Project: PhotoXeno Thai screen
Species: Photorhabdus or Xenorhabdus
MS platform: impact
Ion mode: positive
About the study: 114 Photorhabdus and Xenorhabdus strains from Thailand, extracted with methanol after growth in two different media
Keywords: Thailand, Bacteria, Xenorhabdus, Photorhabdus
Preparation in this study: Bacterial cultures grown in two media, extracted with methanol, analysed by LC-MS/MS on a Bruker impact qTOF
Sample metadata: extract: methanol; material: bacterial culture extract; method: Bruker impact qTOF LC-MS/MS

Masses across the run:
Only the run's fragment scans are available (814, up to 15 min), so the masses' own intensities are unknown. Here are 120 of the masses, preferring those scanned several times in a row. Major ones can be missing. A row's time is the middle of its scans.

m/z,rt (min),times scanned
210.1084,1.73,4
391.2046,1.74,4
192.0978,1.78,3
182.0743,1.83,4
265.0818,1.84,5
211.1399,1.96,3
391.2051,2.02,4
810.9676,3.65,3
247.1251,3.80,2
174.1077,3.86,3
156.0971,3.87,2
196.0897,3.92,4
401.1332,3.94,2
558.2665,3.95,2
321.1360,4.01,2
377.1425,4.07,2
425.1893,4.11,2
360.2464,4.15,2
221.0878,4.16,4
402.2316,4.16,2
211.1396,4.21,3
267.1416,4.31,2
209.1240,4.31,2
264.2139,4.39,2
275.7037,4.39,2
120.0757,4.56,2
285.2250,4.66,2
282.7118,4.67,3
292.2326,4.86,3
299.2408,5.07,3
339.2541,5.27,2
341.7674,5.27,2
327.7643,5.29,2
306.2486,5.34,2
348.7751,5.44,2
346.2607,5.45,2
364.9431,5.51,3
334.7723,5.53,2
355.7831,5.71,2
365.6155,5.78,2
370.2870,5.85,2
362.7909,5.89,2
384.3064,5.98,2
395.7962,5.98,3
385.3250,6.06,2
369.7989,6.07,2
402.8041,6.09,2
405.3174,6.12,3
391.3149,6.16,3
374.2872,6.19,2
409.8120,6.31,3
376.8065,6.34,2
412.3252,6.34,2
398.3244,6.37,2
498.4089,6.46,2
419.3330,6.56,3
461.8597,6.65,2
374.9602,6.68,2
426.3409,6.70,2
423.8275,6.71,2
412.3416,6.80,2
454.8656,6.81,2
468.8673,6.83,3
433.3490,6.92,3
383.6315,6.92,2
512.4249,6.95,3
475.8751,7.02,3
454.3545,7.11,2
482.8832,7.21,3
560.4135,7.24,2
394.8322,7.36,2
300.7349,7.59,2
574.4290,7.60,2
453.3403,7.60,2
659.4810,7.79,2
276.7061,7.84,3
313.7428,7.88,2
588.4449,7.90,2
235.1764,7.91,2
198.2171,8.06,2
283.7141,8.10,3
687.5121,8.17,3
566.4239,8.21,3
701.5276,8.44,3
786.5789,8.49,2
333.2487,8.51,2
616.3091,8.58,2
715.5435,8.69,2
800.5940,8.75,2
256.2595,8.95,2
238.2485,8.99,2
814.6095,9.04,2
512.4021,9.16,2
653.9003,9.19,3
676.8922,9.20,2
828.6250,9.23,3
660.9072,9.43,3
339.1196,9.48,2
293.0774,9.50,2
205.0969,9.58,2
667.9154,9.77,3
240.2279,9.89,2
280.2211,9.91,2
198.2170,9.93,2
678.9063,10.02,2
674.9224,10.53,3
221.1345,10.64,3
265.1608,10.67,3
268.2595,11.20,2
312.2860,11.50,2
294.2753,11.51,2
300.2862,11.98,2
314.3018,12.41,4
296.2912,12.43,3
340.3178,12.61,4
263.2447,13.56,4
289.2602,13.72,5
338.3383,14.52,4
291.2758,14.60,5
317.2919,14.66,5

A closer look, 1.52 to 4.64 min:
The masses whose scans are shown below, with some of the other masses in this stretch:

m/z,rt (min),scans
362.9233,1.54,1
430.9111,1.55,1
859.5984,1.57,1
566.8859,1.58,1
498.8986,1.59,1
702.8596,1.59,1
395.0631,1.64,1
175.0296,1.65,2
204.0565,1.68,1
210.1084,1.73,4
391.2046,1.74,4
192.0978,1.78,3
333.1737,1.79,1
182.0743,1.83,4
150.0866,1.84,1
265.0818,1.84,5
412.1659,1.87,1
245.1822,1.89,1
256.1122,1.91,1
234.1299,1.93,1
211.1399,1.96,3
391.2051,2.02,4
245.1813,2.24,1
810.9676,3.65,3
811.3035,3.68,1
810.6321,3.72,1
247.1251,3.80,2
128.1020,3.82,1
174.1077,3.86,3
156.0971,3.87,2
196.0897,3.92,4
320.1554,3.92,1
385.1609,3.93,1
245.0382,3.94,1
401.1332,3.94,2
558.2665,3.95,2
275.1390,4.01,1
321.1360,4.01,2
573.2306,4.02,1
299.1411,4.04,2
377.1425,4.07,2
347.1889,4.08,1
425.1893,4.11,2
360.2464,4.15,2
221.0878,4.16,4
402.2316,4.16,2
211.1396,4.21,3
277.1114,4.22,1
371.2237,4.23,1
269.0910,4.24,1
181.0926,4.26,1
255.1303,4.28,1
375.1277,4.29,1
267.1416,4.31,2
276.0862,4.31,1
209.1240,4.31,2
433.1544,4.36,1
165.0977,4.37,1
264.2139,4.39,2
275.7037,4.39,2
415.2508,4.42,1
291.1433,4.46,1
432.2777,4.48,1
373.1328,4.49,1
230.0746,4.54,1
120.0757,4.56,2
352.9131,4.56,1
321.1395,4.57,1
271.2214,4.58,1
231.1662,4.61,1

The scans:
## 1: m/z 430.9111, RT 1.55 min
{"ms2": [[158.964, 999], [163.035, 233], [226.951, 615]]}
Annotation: Likely salt cluster ion. Confidence 0.95.

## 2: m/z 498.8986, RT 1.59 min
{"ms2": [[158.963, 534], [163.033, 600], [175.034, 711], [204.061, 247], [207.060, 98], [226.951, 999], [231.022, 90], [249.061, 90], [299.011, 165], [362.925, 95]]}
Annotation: Likely salt cluster ion. A better scan would help confirm this. Confidence 0.70.

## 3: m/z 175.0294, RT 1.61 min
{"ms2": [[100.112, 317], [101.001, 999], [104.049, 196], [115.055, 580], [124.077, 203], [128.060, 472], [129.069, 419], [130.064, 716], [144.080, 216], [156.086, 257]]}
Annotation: Not annotated.

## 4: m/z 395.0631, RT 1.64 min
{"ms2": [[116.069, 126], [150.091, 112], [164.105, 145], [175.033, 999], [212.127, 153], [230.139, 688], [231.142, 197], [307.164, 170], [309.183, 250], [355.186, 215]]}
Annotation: Fragments with one fitting formula: 116.069 C5H10NO2+.

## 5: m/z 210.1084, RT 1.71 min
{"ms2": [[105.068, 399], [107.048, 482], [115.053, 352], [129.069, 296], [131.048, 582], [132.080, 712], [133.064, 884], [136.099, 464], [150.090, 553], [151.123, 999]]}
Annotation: Tentative composition C11H16NO3+. A better scan would help confirm this. Confidence 0.69.
Peak formulas, by exact mass: 105.068: C8H9+; 107.048: C7H7O+; 115.053: C9H7+; 129.069: C10H9+; 131.048: C9H7O+; 132.080: C9H10N+ (loss of C2H6O3); 133.064: C9H9O+ (loss of C2H7NO2); 150.090: C9H12NO+ (loss of C2H4O2)

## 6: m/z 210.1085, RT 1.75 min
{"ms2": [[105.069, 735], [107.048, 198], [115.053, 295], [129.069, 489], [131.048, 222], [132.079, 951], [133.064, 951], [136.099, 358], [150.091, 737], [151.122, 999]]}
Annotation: Tentative composition C11H16NO3+. A better scan would help confirm this. Confidence 0.70.
Peak formulas, by exact mass: 105.069: C8H9+; 107.048: C7H7O+; 115.053: C9H7+; 129.069: C10H9+; 131.048: C9H7O+; 132.079: C9H10N+ (loss of C2H6O3); 133.064: C9H9O+ (loss of C2H7NO2); 150.091: C9H12NO+ (loss of C2H4O2)

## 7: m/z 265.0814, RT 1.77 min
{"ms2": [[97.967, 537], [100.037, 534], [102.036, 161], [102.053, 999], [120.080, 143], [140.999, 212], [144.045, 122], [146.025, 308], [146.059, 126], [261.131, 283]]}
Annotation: Fragments with one fitting formula: 102.053 C4H8NO2+.

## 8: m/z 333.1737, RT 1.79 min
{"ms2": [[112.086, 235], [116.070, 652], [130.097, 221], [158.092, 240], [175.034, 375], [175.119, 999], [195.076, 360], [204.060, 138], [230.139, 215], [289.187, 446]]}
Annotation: Precursor loses CO2 to 289.187, C8H13NO5 to 130.097. Fragments with one fitting formula: 116.070 C5H10NO2+.

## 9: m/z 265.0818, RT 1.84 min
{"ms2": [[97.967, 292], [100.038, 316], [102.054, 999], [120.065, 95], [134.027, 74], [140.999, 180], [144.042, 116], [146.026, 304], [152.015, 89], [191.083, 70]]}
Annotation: Fragments with one fitting formula: 120.065 C4H10NO3+, 102.054 C4H8NO2+.

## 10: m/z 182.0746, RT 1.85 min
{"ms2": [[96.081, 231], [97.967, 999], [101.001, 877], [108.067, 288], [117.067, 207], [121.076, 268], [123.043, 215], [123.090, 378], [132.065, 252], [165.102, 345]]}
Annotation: Fragments with one fitting formula: 96.081 C6H10N+.

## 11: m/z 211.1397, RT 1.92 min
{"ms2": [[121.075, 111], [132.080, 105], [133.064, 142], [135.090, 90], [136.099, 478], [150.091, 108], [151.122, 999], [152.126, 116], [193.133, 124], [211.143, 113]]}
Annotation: Likely formula C11H18N2O2 ([M+H]+, ion C11H19N2O2+). Confidence 0.75.
Peak formulas, by exact mass: 121.075: C7H9N2+ (loss of C4H10O2); 132.080: C9H10N+; 133.064: C9H9O+; 135.090: C8H11N2+ (loss of C3H8O2); 150.091: C9H12NO+ (loss of C2H7NO); 151.122: C9H15N2+ (loss of C2H4O2); 193.133: C11H17N2O+ (loss of H2O); 211.143: C11H19N2O2+ (precursor)

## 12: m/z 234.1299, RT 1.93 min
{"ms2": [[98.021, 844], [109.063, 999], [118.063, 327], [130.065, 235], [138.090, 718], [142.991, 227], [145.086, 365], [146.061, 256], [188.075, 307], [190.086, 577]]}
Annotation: Ranked ion formulas (unconfirmed): C10H20NO5+, score 0.72. If right, neutral C10H19NO5, [M+H]+. Assuming C10H20NO5+: peaks explained: 146.061 C9H8NO+, 145.086 C7H13O3+, 138.090 C8H12NO+, 130.065 C9H8N+, 118.063 C8H8N+, 109.063 C7H9O+, 98.021 C4H4NO2+.

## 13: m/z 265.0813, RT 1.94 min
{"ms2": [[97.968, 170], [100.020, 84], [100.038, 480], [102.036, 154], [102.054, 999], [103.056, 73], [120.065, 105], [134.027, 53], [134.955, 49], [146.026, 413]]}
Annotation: Fragments with one fitting formula: 120.065 C4H10NO3+, 102.054 C4H8NO2+.

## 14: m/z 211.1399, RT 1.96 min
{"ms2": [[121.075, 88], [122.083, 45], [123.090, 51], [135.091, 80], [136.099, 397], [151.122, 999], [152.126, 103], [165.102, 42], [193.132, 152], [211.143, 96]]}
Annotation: Likely formula C11H18N2O2 ([M+H]+, ion C11H19N2O2+). Confidence 0.74.
Peak formulas, by exact mass: 121.075: C7H9N2+ (loss of C4H10O2); 123.090: C7H11N2+ (loss of C4H8O2); 135.091: C8H11N2+ (loss of C3H8O2); 151.122: C9H15N2+ (loss of C2H4O2); 165.102: C9H13N2O+ (loss of C2H6O); 193.132: C11H17N2O+ (loss of H2O); 211.143: C11H19N2O2+ (precursor)

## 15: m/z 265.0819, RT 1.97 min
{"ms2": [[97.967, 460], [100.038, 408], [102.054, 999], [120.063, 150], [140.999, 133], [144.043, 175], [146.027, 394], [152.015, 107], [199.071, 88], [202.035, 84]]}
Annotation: Fragments with one fitting formula: 120.063 C4H10NO3+, 102.054 C4H8NO2+.

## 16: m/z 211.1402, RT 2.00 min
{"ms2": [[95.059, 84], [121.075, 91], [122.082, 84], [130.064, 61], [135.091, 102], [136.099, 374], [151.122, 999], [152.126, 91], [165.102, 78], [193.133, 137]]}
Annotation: Likely formula C11H18N2O2 ([M+H]+, ion C11H19N2O2+). Confidence 0.72.
Peak formulas, by exact mass: 95.059: C5H7N2+; 121.075: C7H9N2+ (loss of C4H10O2); 130.064: C9H8N+; 135.091: C8H11N2+ (loss of C3H8O2); 151.122: C9H15N2+ (loss of C2H4O2); 165.102: C9H13N2O+ (loss of C2H6O); 193.133: C11H17N2O+ (loss of H2O)

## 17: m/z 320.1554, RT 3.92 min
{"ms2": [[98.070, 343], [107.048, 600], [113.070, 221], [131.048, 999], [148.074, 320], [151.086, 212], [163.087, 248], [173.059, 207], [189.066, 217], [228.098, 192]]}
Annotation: Tentative composition C16H22N3O4+. Confidence 0.51.
Peak formulas, by exact mass: 98.070: C4H8N3+; 107.048: C7H7O+; 113.070: C5H9N2O+; 131.048: C9H7O+; 148.074: C9H10NO+; 151.086: C8H11N2O+; 163.087: C9H11N2O+; 173.059: C11H9O2+; 189.066: C10H9N2O2+; 228.098: C9H14N3O4+ (loss of C7H8)

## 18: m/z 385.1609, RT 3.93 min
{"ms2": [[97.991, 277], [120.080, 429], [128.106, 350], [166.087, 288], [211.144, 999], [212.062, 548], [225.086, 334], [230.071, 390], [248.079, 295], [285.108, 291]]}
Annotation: Unassigned.

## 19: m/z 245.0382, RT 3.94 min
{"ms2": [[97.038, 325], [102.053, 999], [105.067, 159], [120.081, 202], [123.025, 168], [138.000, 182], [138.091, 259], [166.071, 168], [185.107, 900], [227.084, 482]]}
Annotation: Fragments with one fitting formula: 102.053 C4H8NO2+.

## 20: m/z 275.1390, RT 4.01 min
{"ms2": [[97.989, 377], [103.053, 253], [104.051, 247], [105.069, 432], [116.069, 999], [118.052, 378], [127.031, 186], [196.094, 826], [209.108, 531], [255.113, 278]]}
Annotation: Fragments with one fitting formula: 116.069 C5H10NO2+. Ranked ion formulas (unconfirmed): C12H23N2O3S+, score 0.13.

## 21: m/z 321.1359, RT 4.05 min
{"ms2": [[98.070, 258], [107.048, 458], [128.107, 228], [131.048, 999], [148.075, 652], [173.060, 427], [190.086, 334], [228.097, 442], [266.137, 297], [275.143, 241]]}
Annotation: Ranked ion formulas (unconfirmed): C15H21N4O2S+, score 0.17.

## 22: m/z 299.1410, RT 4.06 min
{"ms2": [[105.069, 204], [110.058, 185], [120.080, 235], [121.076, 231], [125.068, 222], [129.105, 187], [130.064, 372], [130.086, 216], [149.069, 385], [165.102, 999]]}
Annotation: Ranked ion formulas (unconfirmed): C14H23N2O3S+, score 0.25.

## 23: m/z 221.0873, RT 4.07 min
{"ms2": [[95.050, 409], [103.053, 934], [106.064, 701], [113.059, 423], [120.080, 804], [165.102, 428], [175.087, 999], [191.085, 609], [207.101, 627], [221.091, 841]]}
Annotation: Unknown.

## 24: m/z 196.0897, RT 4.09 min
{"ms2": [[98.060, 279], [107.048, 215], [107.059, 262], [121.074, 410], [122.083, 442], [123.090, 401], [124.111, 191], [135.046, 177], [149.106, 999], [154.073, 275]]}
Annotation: Ranked ion formulas (unconfirmed): C9H14N3S+, score 0.23.

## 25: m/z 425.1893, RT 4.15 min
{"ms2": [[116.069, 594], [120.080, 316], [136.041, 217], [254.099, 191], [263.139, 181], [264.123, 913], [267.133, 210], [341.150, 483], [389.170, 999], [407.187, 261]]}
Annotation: Likely formula C20H28N2O8 ([M+H]+, ion C20H29N2O8+). A better scan would help confirm this. Confidence 0.91.
Chance of each structure for C20H28N2O8 [M+H]+: 0.17 O=C(CNC(Cc1ccccc1)C(=O)N1CCCC1C(=O)O)C(O)C(O)C(O)CO (in silico); 0.04 O=C(O)C1CCCN1C(=O)C(Cc1ccccc1)NCC1(O)OC(CO)C(O)C1O (in silico); 0.79 not listed
Peak formulas, by exact mass: 116.069: C5H10NO2+; 120.080: C8H10N+; 254.099: C12H16NO5+; 263.139: C14H19N2O3+; 264.123: C14H18NO4+; 267.133: C13H19N2O4+; 341.150: C19H21N2O4+; 389.170: C20H25N2O6+ (loss of 2 H2O)

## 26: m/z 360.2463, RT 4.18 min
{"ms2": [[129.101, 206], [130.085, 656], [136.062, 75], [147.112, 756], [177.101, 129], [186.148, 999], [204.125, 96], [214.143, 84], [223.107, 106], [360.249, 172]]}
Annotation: Ranked ion formulas (unconfirmed): C17H34N3O5+, score 0.15.

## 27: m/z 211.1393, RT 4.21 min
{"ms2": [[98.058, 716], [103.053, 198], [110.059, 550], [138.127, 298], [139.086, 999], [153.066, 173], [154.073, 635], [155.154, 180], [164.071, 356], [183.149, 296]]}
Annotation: Fragments with one fitting formula: 155.154 C9H19N2+.

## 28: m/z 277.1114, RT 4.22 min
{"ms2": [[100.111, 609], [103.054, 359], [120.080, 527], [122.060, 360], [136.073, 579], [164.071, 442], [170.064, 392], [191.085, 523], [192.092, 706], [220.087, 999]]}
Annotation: Fragments with one fitting formula: 100.111 C6H14N+.

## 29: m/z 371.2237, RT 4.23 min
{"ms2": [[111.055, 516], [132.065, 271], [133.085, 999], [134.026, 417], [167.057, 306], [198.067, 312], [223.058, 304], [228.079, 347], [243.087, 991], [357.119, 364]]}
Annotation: Not annotated.

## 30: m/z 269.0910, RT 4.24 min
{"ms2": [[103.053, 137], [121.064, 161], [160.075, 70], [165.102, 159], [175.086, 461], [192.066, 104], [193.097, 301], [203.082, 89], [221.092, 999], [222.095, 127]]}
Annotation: Ranked ion formulas (unconfirmed): C15H13N2O3+, score 0.70; C12H17N2O3S+, score 0.11. Assuming C15H13N2O3+: assigned ions: 203.082 C11H11N2O2+, 192.066 C10H10NO3+, 160.075 C10H10NO+, 121.064 C8H9O+, 103.053 C8H7+.

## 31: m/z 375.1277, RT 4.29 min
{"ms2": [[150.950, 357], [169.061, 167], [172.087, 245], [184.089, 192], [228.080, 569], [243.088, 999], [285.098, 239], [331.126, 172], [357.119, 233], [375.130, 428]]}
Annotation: Precursor loses H2O to 357.119, C5H8O4 to 243.088.

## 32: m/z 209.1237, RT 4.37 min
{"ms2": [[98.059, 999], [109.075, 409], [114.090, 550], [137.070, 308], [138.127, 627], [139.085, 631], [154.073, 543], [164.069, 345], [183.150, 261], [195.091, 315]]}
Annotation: No confident match or formula.

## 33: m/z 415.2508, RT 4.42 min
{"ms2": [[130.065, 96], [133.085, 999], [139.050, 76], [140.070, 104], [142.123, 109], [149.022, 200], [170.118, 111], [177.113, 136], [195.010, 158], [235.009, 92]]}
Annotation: Tentative composition C18H39O10+. Another ion of the same compound would help confirm this. Confidence 0.67.
Peak formulas, by exact mass: 133.085: C6H13O3+; 149.022: C8H5O3+; 177.113: C8H17O4+; 195.010: C5H7O8+

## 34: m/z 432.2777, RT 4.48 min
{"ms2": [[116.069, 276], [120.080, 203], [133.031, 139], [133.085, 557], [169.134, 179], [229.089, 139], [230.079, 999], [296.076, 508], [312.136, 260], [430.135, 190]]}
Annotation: Tentative composition C18H42NO10+. A better scan would help confirm this.

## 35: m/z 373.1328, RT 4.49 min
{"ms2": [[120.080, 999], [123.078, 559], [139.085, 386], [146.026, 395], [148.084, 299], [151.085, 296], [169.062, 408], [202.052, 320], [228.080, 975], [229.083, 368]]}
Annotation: Unassigned.

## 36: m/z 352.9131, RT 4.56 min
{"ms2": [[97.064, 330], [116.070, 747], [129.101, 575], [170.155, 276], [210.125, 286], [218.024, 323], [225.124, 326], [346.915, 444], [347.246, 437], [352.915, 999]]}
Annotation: Fragments with one fitting formula: 116.070 C5H10NO2+.

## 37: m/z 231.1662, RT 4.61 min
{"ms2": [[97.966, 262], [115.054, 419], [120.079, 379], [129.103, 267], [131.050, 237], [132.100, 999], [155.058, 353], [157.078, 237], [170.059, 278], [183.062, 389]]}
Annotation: Tentative composition C11H23N2O3+. Possibly formed in the source. Much of the strong signal is not assigned to this ion.

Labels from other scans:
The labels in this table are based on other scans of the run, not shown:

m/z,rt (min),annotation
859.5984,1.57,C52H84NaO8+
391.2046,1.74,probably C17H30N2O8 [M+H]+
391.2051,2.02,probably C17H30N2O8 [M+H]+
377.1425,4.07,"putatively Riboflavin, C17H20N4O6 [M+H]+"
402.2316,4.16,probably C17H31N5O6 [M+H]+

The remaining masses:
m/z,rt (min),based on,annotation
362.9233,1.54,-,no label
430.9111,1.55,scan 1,probably a salt cluster ion
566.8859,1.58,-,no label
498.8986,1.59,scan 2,probably a salt cluster ion
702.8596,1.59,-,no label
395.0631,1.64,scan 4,no label
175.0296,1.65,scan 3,no label
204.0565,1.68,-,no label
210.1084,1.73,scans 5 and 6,tentatively C11H16NO3+
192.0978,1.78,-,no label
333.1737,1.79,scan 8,no label
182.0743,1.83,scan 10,no label
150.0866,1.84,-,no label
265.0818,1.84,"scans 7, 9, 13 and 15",no label
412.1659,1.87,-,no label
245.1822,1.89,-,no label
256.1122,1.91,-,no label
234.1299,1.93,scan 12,no label
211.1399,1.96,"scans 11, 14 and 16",probably C11H18N2O2 [M+H]+
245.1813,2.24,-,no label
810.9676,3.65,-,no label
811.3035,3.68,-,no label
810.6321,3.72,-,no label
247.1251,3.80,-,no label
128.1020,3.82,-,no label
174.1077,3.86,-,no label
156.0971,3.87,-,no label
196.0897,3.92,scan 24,no label
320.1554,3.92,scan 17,tentatively C16H22N3O4+
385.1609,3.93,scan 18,no label
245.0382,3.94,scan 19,no label
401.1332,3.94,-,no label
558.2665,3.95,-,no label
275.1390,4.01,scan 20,no label
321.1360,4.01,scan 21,no label
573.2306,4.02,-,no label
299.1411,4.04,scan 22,no label
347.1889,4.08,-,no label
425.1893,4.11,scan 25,probably C20H28N2O8 [M+H]+
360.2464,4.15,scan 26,no label
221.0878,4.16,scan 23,no label
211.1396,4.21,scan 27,no label
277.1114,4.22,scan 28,no label
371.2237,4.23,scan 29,no label
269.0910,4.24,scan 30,no label
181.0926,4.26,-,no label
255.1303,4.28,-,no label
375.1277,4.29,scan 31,no label
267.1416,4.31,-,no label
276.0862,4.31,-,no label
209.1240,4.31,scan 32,no label
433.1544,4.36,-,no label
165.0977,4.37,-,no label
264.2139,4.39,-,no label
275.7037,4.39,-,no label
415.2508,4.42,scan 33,tentatively C18H39O10+
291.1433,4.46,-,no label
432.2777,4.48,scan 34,tentatively C18H42NO10+
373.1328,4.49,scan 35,no label
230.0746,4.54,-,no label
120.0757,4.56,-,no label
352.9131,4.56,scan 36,no label
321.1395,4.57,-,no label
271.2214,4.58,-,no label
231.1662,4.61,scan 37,tentatively C11H23N2O3+ (the spectrum may be mixed)